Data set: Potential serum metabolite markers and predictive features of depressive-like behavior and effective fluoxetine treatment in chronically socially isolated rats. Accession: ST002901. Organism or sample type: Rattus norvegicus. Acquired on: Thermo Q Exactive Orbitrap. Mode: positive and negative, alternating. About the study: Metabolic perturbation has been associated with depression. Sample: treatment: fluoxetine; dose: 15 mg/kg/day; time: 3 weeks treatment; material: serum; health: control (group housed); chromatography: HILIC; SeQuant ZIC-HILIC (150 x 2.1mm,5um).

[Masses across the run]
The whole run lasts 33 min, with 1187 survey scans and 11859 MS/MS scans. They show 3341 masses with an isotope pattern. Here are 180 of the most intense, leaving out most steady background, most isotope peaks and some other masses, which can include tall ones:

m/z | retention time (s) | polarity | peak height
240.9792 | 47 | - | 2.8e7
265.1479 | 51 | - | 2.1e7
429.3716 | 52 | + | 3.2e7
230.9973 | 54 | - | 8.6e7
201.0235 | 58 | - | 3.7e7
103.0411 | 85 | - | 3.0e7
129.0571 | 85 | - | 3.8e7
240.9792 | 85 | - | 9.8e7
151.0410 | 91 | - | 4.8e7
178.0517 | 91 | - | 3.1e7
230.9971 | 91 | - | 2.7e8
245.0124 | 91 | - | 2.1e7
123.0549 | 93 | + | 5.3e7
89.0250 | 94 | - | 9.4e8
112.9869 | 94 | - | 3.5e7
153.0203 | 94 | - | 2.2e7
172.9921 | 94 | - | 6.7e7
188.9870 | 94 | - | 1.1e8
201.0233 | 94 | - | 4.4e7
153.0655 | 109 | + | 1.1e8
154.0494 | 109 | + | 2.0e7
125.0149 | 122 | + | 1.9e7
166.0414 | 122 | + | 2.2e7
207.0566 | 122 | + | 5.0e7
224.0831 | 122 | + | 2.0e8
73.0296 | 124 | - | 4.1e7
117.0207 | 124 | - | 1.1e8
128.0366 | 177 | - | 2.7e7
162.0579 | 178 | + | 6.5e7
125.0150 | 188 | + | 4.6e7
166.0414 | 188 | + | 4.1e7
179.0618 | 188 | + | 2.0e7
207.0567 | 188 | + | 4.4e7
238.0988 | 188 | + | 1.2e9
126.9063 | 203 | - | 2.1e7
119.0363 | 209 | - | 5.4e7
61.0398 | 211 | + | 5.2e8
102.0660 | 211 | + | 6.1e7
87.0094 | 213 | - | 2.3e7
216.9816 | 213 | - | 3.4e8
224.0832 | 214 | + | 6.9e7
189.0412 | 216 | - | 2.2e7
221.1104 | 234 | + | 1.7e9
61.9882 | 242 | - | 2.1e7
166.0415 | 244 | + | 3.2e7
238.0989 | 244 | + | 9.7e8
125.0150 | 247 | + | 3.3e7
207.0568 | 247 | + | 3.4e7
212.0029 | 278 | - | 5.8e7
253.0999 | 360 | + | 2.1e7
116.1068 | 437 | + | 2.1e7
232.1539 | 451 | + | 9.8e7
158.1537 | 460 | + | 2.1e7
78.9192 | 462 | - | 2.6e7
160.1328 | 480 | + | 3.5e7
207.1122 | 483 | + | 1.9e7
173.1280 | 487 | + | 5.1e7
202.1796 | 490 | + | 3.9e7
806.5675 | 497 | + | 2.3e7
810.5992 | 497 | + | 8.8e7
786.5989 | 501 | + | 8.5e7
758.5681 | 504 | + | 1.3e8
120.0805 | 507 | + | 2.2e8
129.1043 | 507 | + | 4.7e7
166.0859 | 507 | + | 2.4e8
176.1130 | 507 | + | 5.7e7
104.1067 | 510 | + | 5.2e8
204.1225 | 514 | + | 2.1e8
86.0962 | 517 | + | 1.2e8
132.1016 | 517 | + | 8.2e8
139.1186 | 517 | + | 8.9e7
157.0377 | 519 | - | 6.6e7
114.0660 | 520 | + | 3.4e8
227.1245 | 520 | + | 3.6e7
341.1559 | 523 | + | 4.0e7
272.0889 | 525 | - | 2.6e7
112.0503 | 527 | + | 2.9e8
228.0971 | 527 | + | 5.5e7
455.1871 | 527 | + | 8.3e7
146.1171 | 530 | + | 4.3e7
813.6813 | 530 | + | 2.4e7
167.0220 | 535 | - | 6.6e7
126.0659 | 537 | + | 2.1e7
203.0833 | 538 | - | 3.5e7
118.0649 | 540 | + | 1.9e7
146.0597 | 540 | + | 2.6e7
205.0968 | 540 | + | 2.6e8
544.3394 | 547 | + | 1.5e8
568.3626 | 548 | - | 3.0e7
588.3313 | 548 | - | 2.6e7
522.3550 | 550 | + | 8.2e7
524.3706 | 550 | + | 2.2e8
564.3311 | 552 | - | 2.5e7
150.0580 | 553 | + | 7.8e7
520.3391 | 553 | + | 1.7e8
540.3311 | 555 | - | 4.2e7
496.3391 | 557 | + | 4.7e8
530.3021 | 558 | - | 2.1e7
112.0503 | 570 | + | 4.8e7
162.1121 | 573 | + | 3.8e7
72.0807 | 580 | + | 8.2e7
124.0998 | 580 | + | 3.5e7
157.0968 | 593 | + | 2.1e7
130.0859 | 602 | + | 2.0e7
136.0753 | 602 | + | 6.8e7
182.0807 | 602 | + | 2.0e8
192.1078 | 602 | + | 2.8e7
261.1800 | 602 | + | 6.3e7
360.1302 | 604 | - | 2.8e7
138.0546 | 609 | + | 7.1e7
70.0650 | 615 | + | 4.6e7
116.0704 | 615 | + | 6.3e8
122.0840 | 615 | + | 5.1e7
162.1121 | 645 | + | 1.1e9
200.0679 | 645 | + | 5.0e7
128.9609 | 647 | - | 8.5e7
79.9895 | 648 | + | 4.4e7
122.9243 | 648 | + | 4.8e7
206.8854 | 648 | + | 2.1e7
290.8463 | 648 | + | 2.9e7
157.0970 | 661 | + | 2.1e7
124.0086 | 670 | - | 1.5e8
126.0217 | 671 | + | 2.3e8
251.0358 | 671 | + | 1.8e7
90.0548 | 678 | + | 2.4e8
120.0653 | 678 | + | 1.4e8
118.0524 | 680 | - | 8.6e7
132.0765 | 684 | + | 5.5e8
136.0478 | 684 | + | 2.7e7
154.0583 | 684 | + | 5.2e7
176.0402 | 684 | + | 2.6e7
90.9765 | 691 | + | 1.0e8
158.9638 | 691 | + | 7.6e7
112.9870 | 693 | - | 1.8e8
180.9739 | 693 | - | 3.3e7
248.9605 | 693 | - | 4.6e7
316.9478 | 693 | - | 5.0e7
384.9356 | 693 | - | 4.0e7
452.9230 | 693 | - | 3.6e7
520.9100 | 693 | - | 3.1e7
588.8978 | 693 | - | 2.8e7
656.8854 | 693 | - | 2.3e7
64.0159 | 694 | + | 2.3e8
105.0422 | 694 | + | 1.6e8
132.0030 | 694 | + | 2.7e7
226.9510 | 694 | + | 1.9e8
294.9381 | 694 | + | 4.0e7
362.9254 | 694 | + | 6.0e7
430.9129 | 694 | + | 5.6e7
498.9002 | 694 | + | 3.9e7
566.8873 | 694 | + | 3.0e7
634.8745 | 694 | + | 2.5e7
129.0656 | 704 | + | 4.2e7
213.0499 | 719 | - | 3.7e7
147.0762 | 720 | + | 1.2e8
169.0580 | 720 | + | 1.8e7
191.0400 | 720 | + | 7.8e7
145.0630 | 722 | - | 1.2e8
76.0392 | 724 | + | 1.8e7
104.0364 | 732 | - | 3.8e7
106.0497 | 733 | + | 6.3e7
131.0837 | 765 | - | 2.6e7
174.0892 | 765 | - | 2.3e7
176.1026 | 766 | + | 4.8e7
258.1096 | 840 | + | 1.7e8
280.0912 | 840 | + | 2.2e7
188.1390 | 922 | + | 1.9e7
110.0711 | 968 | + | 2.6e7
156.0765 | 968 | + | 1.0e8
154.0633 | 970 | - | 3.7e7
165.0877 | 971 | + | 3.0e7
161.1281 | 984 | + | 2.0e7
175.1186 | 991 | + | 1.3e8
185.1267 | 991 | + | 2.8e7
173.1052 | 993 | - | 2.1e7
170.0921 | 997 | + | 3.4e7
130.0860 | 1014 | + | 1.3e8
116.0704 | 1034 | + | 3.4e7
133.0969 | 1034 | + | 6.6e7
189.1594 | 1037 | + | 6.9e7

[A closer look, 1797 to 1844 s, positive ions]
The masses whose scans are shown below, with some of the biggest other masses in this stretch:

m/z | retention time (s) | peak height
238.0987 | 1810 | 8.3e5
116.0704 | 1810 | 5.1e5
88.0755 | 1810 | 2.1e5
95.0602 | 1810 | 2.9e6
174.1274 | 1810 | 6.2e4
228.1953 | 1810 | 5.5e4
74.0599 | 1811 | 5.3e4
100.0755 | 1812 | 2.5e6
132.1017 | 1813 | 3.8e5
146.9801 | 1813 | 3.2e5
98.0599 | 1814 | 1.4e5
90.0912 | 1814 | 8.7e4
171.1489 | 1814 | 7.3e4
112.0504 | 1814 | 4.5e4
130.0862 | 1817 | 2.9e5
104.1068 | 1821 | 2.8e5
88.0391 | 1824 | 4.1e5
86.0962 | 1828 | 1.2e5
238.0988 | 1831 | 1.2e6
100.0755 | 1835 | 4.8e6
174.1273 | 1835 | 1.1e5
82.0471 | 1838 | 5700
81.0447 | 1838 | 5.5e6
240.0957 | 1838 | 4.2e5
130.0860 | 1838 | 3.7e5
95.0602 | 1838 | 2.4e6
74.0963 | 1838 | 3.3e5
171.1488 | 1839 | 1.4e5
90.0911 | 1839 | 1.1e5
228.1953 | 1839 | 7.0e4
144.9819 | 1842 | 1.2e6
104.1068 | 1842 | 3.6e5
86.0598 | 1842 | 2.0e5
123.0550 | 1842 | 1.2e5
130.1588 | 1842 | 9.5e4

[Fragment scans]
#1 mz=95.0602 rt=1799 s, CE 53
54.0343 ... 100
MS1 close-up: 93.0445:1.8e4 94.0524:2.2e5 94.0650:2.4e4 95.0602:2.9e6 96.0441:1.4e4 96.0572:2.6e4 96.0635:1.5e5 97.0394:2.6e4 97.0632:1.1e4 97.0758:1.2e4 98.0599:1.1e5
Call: Ion formula C5H7N2+; adduct and structure open.
Assigned peaks: 54.0343 C3H4N+ (C2H3N lost)

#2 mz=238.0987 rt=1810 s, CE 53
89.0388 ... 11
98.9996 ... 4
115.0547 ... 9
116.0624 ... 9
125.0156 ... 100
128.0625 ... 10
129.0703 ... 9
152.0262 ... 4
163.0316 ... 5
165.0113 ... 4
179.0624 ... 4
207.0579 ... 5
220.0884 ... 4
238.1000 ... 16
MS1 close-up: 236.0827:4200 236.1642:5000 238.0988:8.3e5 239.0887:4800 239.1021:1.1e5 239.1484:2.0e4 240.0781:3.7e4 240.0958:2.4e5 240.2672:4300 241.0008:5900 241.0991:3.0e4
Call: Ion formula C13H17ClNO+; adduct and structure open. Likely class: Benzene and substituted derivatives.
Assigned peaks: 89.0388 C7H5+ (C6H12ClNO lost) | 98.9996 C5H4Cl+ (C8H13NO lost) | 115.0547 C9H7+ (C4H10ClNO lost) | 125.0156 C7H6Cl+ (C6H11NO lost) | 129.0703 C10H9+ (C3H8ClNO lost) | 163.0316 C10H8Cl+ (C3H9NO lost) | 207.0579 C12H12ClO+ (CH5N lost) | 220.0884 C13H15ClN+ (H2O lost) | 238.1000 C13H17ClNO+ (precursor)

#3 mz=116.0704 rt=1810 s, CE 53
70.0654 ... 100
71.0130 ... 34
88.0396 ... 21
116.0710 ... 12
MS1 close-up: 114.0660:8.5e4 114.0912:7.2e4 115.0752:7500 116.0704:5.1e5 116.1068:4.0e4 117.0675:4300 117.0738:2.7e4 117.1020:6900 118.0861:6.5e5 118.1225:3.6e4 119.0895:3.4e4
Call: Tentatively Proline, O=C(O)C1CCCN1 (C5H9NO2, [M+H]+).
Structure candidates for C5H9NO2 [M+H]+, most likely first: 59% Proline, O=C(O)C1CCCN1 | 41% other
Assigned peaks: 70.0654 C4H8N+ (CH2O2 lost) | 71.0130 C3H3O2+ (C2H7N lost) | 88.0396 C3H6NO2+ (C2H4 lost) | 116.0710 C5H10NO2+ (precursor)

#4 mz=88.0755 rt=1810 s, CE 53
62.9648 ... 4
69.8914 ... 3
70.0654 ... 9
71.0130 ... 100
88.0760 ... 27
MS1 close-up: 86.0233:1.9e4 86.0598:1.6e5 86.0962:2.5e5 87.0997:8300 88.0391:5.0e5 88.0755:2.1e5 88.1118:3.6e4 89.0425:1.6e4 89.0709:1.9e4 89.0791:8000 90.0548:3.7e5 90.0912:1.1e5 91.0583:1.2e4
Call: Best ion formula, uncertain: C4H10NO+. Some main peaks are unassigned, so the spectrum may be mixed. The spectrum may be mixed.

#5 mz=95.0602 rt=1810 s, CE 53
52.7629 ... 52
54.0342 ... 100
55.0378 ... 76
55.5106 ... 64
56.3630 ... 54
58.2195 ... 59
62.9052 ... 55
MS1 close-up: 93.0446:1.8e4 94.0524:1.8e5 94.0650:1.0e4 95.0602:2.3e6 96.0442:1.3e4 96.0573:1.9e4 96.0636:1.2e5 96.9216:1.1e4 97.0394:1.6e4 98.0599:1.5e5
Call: Ion formula C5H7N2+; adduct and structure open. Some main peaks are unassigned, so the spectrum may be mixed.

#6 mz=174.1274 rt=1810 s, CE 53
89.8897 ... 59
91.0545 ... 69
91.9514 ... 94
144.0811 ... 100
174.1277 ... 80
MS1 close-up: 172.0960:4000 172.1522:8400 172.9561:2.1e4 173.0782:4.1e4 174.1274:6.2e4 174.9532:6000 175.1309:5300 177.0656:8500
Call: Ion C12H16N+, likely [M+H]+ of C12H15N; structure open.
Structure candidates for C12H15N [M+H]+, most likely first: 34% C#CCNC(C)Cc1ccccc1 | 4% 2,3,4-trimethyl-1,2-dihydroquinoline, CC1=C(C)C(C)Nc2ccccc21 | 3% N,3-dimethyl-2-phenylbut-2-en-1-imine, CN=CC(=C(C)C)c1ccccc1 | 59% other
Assigned peaks: 91.0545 C7H7+ (C5H9N lost) | 144.0811 C10H10N+ (C2H6 lost) | 174.1277 C12H16N+ (precursor)

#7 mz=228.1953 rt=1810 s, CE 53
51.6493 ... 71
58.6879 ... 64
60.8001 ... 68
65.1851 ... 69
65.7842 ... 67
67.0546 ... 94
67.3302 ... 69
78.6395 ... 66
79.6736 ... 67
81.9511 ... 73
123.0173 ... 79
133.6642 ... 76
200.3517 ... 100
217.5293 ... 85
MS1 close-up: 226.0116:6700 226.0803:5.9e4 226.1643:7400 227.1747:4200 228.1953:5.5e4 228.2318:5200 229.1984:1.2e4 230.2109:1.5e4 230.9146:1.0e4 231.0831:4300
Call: Ion formula C13H26NO2+; adduct and structure open. Some main peaks are unassigned, so the spectrum may be mixed.

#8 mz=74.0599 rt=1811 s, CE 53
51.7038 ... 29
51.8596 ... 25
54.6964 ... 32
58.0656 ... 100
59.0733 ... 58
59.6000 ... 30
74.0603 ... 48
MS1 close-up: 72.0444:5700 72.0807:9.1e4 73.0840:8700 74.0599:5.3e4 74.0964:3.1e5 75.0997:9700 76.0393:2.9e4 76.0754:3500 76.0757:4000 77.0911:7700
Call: Ion formula C3H8NO+; adduct and structure open. The spectrum may be mixed.

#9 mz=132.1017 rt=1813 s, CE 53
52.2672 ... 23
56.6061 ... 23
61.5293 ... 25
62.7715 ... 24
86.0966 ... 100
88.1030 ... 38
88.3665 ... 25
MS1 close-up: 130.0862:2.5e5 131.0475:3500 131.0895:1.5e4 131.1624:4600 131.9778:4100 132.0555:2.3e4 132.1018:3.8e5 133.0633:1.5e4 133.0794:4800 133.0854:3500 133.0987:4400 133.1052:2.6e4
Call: Ion formula C6H14NO2+; adduct and structure open. A better scan would help confirm this. Some main peaks are unassigned, so the spectrum may be mixed.

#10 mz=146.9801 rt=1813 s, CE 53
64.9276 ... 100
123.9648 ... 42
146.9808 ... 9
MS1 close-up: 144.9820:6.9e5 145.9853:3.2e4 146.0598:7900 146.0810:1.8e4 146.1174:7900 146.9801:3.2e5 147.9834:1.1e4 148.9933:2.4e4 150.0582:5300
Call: Reads as inorganic or metal-containing ion. A better scan would help confirm this.

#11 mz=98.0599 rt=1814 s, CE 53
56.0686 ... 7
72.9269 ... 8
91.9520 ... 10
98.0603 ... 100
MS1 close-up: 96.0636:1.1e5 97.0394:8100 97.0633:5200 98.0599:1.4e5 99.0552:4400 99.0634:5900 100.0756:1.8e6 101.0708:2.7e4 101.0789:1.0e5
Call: Ion formula C5H8NO+; adduct and structure open. A better scan would help confirm this.

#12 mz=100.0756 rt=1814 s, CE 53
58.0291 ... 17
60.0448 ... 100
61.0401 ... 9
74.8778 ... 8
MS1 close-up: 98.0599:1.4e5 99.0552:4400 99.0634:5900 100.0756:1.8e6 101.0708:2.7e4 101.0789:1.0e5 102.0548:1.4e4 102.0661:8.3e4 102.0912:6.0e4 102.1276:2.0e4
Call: Ion formula C5H10NO+; adduct and structure open.
Assigned peaks: 58.0291 C2H4NO+ (C3H6 lost) | 60.0448 C2H6NO+ (C3H4 lost)

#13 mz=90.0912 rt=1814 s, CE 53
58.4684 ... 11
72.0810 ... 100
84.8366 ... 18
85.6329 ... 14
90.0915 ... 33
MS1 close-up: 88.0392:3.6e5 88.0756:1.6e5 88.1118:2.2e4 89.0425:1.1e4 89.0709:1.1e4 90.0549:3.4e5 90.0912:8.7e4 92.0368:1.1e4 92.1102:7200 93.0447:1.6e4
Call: Ion C4H12NO+, likely [M+H]+ of C4H11NO; structure open. A better scan would help confirm this. The spectrum may be mixed.
Structure candidates for C4H11NO [M+H]+, most likely first: 37% Dimethylethanolamine, CN(C)CCO | 9% 2-(ethylamino)ethanol, CCNCCO | 3% (propan-2-ylamino)methanol, CC(C)NCO | 51% other
Assigned peaks: 72.0810 C4H10N+ (H2O lost) | 90.0915 C4H12NO+ (precursor)

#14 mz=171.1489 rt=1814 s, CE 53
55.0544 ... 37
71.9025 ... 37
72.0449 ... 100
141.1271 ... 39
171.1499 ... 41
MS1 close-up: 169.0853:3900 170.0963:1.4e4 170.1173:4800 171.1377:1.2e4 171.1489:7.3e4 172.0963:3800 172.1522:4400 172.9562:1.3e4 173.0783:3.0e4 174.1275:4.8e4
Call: Ion C9H19N2O+, likely [M+H]+ of C9H18N2O; structure open.
Structure candidates for C9H18N2O [M+H]+, most likely first: 25% 3-Cyclohexyl-1,1-dimethylurea, CN(C)C(=O)NC1CCCCC1 | 75% other
Assigned peaks: 55.0544 C4H7+ (C5H12N2O lost) | 72.0449 C3H6NO+ (C6H13N lost) | 171.1499 C9H19N2O+ (precursor)

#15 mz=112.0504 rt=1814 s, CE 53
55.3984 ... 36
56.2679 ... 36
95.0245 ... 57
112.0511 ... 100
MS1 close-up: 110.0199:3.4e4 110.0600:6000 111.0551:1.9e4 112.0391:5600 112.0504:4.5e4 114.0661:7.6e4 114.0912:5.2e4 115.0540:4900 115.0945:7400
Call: Ion formula C4H6N3O+; adduct and structure open. A better scan would help confirm this.

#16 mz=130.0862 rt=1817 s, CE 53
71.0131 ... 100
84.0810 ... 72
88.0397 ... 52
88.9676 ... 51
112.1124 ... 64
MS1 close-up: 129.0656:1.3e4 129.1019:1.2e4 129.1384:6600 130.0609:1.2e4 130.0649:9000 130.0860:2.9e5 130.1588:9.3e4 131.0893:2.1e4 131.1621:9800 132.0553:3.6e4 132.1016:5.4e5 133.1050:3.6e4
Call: Ion formula C6H12NO2+; adduct and structure open.
Assigned peaks: 71.0131 C3H3O2+ (C3H9N lost) | 84.0810 C5H10N+ (CH2O2 lost) | 88.0397 C3H6NO2+ (C3H6 lost)

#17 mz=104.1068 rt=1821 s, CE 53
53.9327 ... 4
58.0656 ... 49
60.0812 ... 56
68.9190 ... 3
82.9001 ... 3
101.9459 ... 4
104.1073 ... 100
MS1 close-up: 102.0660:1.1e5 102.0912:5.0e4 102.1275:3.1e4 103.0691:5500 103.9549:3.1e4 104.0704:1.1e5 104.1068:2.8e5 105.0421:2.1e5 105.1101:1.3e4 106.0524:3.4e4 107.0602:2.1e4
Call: Ion formula C5H14NO+; adduct and structure open.
Assigned peaks: 58.0656 C3H8N+ (C2H6O lost) | 60.0812 C3H10N+ (C2H4O lost) | 104.1073 C5H14NO+ (precursor)

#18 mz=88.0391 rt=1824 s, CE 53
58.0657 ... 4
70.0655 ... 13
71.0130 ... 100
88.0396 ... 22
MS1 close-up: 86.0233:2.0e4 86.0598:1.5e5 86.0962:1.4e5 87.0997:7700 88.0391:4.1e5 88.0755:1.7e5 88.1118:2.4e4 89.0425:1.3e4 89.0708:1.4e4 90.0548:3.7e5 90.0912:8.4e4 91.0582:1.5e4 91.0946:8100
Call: Ion formula C3H6NO2+; adduct and structure open.
Assigned peaks: 71.0130 C3H3O2+ (NH3 lost) | 88.0396 C3H6NO2+ (precursor)

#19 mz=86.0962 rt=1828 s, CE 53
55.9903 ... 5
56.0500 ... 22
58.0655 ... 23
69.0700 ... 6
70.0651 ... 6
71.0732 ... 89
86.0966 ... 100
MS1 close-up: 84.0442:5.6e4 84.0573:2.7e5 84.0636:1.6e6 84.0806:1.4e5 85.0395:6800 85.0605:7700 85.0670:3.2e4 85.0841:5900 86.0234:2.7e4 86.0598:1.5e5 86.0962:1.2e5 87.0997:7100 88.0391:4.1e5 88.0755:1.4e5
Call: Ion formula C5H12N+; adduct and structure open.
Assigned peaks: 56.0500 C3H6N+ (C2H6 lost) | 58.0655 C3H8N+ (C2H4 lost) | 69.0700 C5H9+ (NH3 lost) | 70.0651 C4H8N+ (CH4 lost) | 86.0966 C5H12N+ (precursor)

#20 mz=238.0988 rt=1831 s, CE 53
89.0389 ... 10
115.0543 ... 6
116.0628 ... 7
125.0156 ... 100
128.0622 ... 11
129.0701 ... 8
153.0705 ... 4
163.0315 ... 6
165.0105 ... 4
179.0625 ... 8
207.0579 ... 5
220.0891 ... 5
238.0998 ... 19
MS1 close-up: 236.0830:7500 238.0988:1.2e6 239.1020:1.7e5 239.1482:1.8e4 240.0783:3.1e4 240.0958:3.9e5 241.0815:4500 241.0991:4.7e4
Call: Ketamine, C13H16ClNO, [M+H]+, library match (level 2). SMILES CNC1(c2ccccc2Cl)CCCCC1=O.
Assigned peaks: 89.0389 C7H5+ (C6H12ClNO lost) | 115.0543 C9H7+ (C4H10ClNO lost) | 125.0156 C7H6Cl+ chlorobenzyl | 128.0622 C10H8+• | 129.0701 C10H9+ (C3H8ClNO lost) | 163.0315 C10H8Cl+ (C3H9NO lost) | 165.0105 C9H6ClO+ (C4H11N lost) | 238.0998 C13H17ClNO+ (precursor)

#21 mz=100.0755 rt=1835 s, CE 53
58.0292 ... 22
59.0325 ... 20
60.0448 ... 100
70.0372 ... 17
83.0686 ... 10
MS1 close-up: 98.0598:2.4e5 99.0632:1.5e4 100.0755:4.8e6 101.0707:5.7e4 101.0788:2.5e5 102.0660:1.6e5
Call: Ion formula C5H10NO+; adduct and structure open.
Assigned peaks: 58.0292 C2H4NO+ (C3H6 lost) | 60.0448 C2H6NO+ (C3H4 lost)

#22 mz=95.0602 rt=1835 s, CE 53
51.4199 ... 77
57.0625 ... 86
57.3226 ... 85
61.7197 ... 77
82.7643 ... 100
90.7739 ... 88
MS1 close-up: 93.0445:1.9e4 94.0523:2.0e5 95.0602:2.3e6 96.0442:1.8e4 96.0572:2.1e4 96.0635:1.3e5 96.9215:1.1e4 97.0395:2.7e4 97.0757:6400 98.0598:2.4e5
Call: Ion formula C5H7N2+; adduct and structure open. A better scan would help confirm this. Some main peaks are unassigned, so the spectrum may be mixed.

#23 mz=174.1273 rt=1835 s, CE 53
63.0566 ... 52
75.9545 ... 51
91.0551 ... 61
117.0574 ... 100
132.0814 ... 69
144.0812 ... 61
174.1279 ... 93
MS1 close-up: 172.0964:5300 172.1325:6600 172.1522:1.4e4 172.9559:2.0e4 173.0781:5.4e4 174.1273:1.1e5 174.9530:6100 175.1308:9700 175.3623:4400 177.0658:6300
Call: Ion C12H16N+, likely [M+H]+ of C12H15N; structure open.
Structure candidates for C12H15N [M+H]+, most likely first: 33% 3-butyl-1H-indole, CCCCc1c[nH]c2ccccc12 | 6% 3-butan-2-yl-1H-indole, CCC(C)c1c[nH]c2ccccc12 | 5% 3-(2-methylpropyl)-1H-indole, CC(C)Cc1c[nH]c2ccccc12 | 56% other
Assigned peaks: 91.0551 C7H7+ (C5H9N lost) | 117.0574 C8H7N+• | 132.0814 C9H10N+ (C3H6 lost) | 144.0812 C10H10N+ (C2H6 lost) | 174.1279 C12H16N+ (precursor)

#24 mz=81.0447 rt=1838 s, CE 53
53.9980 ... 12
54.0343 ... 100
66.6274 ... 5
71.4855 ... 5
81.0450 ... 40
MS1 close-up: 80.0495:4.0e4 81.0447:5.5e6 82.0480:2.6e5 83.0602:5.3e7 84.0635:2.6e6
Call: Ion C4H5N2+, likely [M+H]+ of C4H4N2; structure open.
Structure candidates for C4H4N2 [M+H]+, most likely first: 29% Pyrimidine, c1cncnc1 | 7% Pyridazine, c1ccnnc1 | 7% Pyrazine, c1cnccn1 | 57% other
Assigned peaks: 54.0343 C3H4N+ (HCN lost) | 81.0450 C4H5N2+ (precursor)

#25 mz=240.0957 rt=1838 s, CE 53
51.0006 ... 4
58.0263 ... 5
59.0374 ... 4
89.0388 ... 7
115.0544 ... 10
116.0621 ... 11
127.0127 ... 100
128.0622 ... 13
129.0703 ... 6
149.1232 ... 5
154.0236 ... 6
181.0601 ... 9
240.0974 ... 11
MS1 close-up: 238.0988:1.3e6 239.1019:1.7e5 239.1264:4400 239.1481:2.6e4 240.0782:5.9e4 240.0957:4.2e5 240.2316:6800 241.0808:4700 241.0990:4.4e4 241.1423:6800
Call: Ion formula C13H17ClNO+; adduct and structure open. The selected precursor is its M+2 isotope peak.

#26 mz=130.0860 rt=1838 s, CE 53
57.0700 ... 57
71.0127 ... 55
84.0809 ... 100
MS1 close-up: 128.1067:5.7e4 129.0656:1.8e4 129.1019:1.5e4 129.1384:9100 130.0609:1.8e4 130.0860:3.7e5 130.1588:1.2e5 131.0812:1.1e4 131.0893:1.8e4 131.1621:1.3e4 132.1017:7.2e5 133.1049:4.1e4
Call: Ion C6H12NO2+, likely [M+H]+ of C6H11NO2; structure open. Likely class: Carboxylic acids and derivatives.
Structure candidates for C6H11NO2 [M+H]+, most likely first: 11% Pipecolic acid, O=C(O)C1CCCCN1 | 89% other
Assigned peaks: 57.0700 C4H9+ (C2H3NO2 lost) | 71.0127 C3H3O2+ (C3H9N lost) | 84.0809 C5H10N+ (CH2O2 lost)

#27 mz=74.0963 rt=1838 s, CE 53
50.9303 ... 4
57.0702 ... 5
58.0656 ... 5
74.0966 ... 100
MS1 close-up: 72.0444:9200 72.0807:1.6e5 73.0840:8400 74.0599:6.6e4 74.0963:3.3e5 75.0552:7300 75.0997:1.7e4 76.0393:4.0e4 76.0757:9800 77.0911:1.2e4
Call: Ion C4H12N+, likely [M+H]+ of C4H11N; structure open. Likely class: Organonitrogen compounds.
Structure candidates for C4H11N [M+H]+, most likely first: 37% Sec-Butylamine, CCC(C)N | 18% N-Butylamine, CCCCN | 16% Diethylamine, CCNCC | 9% Isobutylamine, CC(C)CN | 20% other
Assigned peaks: 57.0702 C4H9+ (NH3 lost) | 58.0656 C3H8N+ (CH4 lost) | 74.0966 C4H12N+ (precursor)

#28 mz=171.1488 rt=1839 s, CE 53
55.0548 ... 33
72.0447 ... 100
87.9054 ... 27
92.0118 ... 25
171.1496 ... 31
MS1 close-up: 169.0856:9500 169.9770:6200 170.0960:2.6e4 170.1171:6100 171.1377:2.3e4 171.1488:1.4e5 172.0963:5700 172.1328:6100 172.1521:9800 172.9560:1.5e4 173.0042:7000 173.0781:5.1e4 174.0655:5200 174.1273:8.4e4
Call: Ion C9H19N2O+, likely [M+H]+ of C9H18N2O; structure open.
Structure candidates for C9H18N2O [M+H]+, most likely first: 25% 3-Cyclohexyl-1,1-dimethylurea, CN(C)C(=O)NC1CCCCC1 | 75% other
Assigned peaks: 55.0548 C4H7+ (C5H12N2O lost) | 72.0447 C3H6NO+ (C6H13N lost) | 171.1496 C9H19N2O+ (precursor)

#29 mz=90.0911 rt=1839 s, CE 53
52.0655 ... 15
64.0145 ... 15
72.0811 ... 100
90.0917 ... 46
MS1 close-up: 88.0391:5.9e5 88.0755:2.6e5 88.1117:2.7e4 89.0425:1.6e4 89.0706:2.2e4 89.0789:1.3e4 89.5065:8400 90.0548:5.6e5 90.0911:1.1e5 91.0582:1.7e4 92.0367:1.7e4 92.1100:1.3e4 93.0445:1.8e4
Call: Ion C4H12NO+, likely [M+H]+ of C4H11NO; structure open. The spectrum may be mixed.
Structure candidates for C4H11NO [M+H]+, most likely first: 41% Dimethylethanolamine, CN(C)CCO | 13% 2-(ethylamino)ethanol, CCNCCO | 5% propan-2-yloxymethanamine, CC(C)OCN | 41% other
Assigned peaks: 72.0811 C4H10N+ (H2O lost) | 90.0917 C4H12NO+ (precursor)

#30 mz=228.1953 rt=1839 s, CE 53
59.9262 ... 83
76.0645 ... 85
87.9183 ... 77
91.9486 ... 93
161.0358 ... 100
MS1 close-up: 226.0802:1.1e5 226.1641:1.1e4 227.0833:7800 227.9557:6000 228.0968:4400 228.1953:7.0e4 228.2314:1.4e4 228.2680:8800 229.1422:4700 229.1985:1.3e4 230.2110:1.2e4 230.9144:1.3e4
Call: Ion formula C13H26NO2+; adduct and structure open. Some main peaks are unassigned, so the spectrum may be mixed.

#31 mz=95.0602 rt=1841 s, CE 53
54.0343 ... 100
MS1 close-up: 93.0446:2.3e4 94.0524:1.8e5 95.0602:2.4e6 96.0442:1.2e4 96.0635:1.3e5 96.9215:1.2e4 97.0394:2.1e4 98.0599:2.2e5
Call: Ion formula C5H7N2+; adduct and structure open.
Assigned peaks: 54.0343 C3H4N+ (C2H3N lost)

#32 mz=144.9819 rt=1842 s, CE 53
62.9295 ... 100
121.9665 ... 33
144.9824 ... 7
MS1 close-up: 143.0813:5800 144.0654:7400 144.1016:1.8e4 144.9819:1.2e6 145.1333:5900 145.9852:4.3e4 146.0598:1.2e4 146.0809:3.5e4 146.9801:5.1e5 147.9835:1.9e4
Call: Reads as inorganic or metal-containing ion.

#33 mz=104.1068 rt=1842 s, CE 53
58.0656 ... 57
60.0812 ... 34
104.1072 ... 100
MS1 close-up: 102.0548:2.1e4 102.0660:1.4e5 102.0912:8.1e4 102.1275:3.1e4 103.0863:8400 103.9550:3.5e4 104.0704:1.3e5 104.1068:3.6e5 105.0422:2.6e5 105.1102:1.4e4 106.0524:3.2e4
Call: Ion formula C5H14NO+; adduct and structure open.
Assigned peaks: 58.0656 C3H8N+ (C2H6O lost) | 60.0812 C3H10N+ (C2H4O lost) | 104.1072 C5H14NO+ (precursor)

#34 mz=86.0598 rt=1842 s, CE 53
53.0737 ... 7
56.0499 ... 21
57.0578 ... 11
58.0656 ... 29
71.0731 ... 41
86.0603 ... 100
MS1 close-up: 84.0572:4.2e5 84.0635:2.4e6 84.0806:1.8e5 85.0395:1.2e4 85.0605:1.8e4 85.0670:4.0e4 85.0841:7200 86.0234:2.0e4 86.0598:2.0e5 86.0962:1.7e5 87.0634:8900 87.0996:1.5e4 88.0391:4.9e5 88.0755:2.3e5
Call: Ion C4H8NO+, likely [M+H]+ of C4H7NO; structure open.
Structure candidates for C4H7NO [M+H]+, most likely first: 13% 2-Pyrrolidinone, OC1=NCCC1 | 4% 1-(aziridin-1-yl)ethanone, CC(=O)N1CC1 | 83% other
Assigned peaks: 56.0499 C3H6N+ (CH2O lost) | 58.0656 C3H8N+ (CO lost) | 86.0603 C4H8NO+ (precursor)

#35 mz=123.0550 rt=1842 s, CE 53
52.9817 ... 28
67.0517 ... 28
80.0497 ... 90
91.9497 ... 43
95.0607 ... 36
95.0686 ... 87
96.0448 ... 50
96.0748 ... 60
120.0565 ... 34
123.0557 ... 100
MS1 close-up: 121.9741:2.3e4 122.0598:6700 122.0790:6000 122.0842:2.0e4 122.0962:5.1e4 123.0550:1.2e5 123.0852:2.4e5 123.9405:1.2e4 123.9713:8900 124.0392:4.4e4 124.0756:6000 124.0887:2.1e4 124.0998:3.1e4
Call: Ion C6H7N2O+, likely [M+H]+ of C6H6N2O; structure open. The spectrum may be mixed.

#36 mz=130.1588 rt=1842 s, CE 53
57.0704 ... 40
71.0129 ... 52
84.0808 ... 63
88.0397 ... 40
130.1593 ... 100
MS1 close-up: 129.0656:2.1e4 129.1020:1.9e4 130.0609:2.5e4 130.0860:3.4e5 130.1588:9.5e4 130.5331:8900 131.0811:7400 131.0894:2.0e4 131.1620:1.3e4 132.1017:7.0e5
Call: Ion formula C8H20N+; adduct and structure open. Some main peaks are unassigned, so the spectrum may be mixed. The spectrum may be mixed.

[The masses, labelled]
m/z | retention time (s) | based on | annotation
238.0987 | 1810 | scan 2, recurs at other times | C13H17ClNO+ (perhaps background, or a peak's tail)
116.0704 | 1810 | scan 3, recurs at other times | tentatively Proline, C5H9NO2 [M+H]+ (perhaps background, or a peak's tail)
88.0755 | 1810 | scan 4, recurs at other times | tentatively C4H10NO+ (the spectrum may be mixed) (perhaps background, or a peak's tail)
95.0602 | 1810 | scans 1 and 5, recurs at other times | C5H7N2+ (perhaps background, or a peak's tail)
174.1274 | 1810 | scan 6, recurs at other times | probably C12H15N [M+H]+ (perhaps background, or a peak's tail)
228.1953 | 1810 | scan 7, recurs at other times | probably C13H26NO2+ (the spectrum may be mixed) (perhaps background, or a peak's tail)
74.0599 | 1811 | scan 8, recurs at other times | probably C3H8NO+ (the spectrum may be mixed) (perhaps background, or a peak's tail)
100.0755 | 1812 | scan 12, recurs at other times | C5H10NO+ (perhaps background, or a peak's tail)
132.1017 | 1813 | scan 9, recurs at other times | probably C6H14NO2+ (the spectrum may be mixed) (perhaps background, or a peak's tail)
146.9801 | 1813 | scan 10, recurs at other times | probably an inorganic or metal-containing ion (perhaps background, or a peak's tail)
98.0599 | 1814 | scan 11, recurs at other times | probably C5H8NO+ (perhaps background, or a peak's tail)
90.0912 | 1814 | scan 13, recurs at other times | probably C4H11NO [M+H]+ (the spectrum may be mixed) (perhaps background, or a peak's tail)
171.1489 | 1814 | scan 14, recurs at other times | probably C9H18N2O [M+H]+ (perhaps background, or a peak's tail)
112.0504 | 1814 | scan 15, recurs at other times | probably C4H6N3O+ (perhaps background, or a peak's tail)
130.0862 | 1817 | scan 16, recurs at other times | C6H12NO2+ (perhaps background, or a peak's tail)
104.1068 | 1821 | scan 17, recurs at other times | C5H14NO+ (perhaps background, or a peak's tail)
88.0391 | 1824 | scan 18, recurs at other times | C3H6NO2+ (perhaps background, or a peak's tail)
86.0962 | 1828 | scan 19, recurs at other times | C5H12N+ (perhaps background, or a peak's tail)
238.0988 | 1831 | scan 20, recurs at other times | putatively Ketamine, C13H16ClNO [M+H]+ (perhaps background, or a peak's tail)
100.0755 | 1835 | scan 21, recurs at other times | C5H10NO+ (perhaps background, or a peak's tail)
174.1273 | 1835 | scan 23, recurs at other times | probably C12H15N [M+H]+ (perhaps background, or a peak's tail)
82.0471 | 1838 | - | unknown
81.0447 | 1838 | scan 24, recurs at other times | probably C4H4N2 [M+H]+ (perhaps background, or a peak's tail)
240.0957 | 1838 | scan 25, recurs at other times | perhaps an isotope peak of C13H17ClNO+ (perhaps background, or a peak's tail)
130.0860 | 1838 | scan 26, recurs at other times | probably C6H11NO2 [M+H]+ (perhaps background, or a peak's tail)
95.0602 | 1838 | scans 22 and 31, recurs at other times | probably C5H7N2+ (the spectrum may be mixed) (perhaps background, or a peak's tail)
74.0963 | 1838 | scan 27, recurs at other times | probably C4H11N [M+H]+ (perhaps background, or a peak's tail)
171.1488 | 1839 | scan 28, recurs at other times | probably C9H18N2O [M+H]+ (perhaps background, or a peak's tail)
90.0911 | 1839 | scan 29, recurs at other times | probably C4H11NO [M+H]+ (the spectrum may be mixed) (perhaps background, or a peak's tail)
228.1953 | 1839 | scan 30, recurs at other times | probably C13H26NO2+ (the spectrum may be mixed) (perhaps background, or a peak's tail)
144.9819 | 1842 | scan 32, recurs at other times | probably an inorganic or metal-containing ion (perhaps background, or a peak's tail)
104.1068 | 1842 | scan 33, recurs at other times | C5H14NO+ (perhaps background, or a peak's tail)
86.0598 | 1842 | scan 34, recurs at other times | probably C4H7NO [M+H]+ (perhaps background, or a peak's tail)
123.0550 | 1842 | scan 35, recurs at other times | probably C6H6N2O [M+H]+ (the spectrum may be mixed) (perhaps background, or a peak's tail)
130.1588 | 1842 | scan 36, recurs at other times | probably C8H20N+ (the spectrum may be mixed) (perhaps background, or a peak's tail)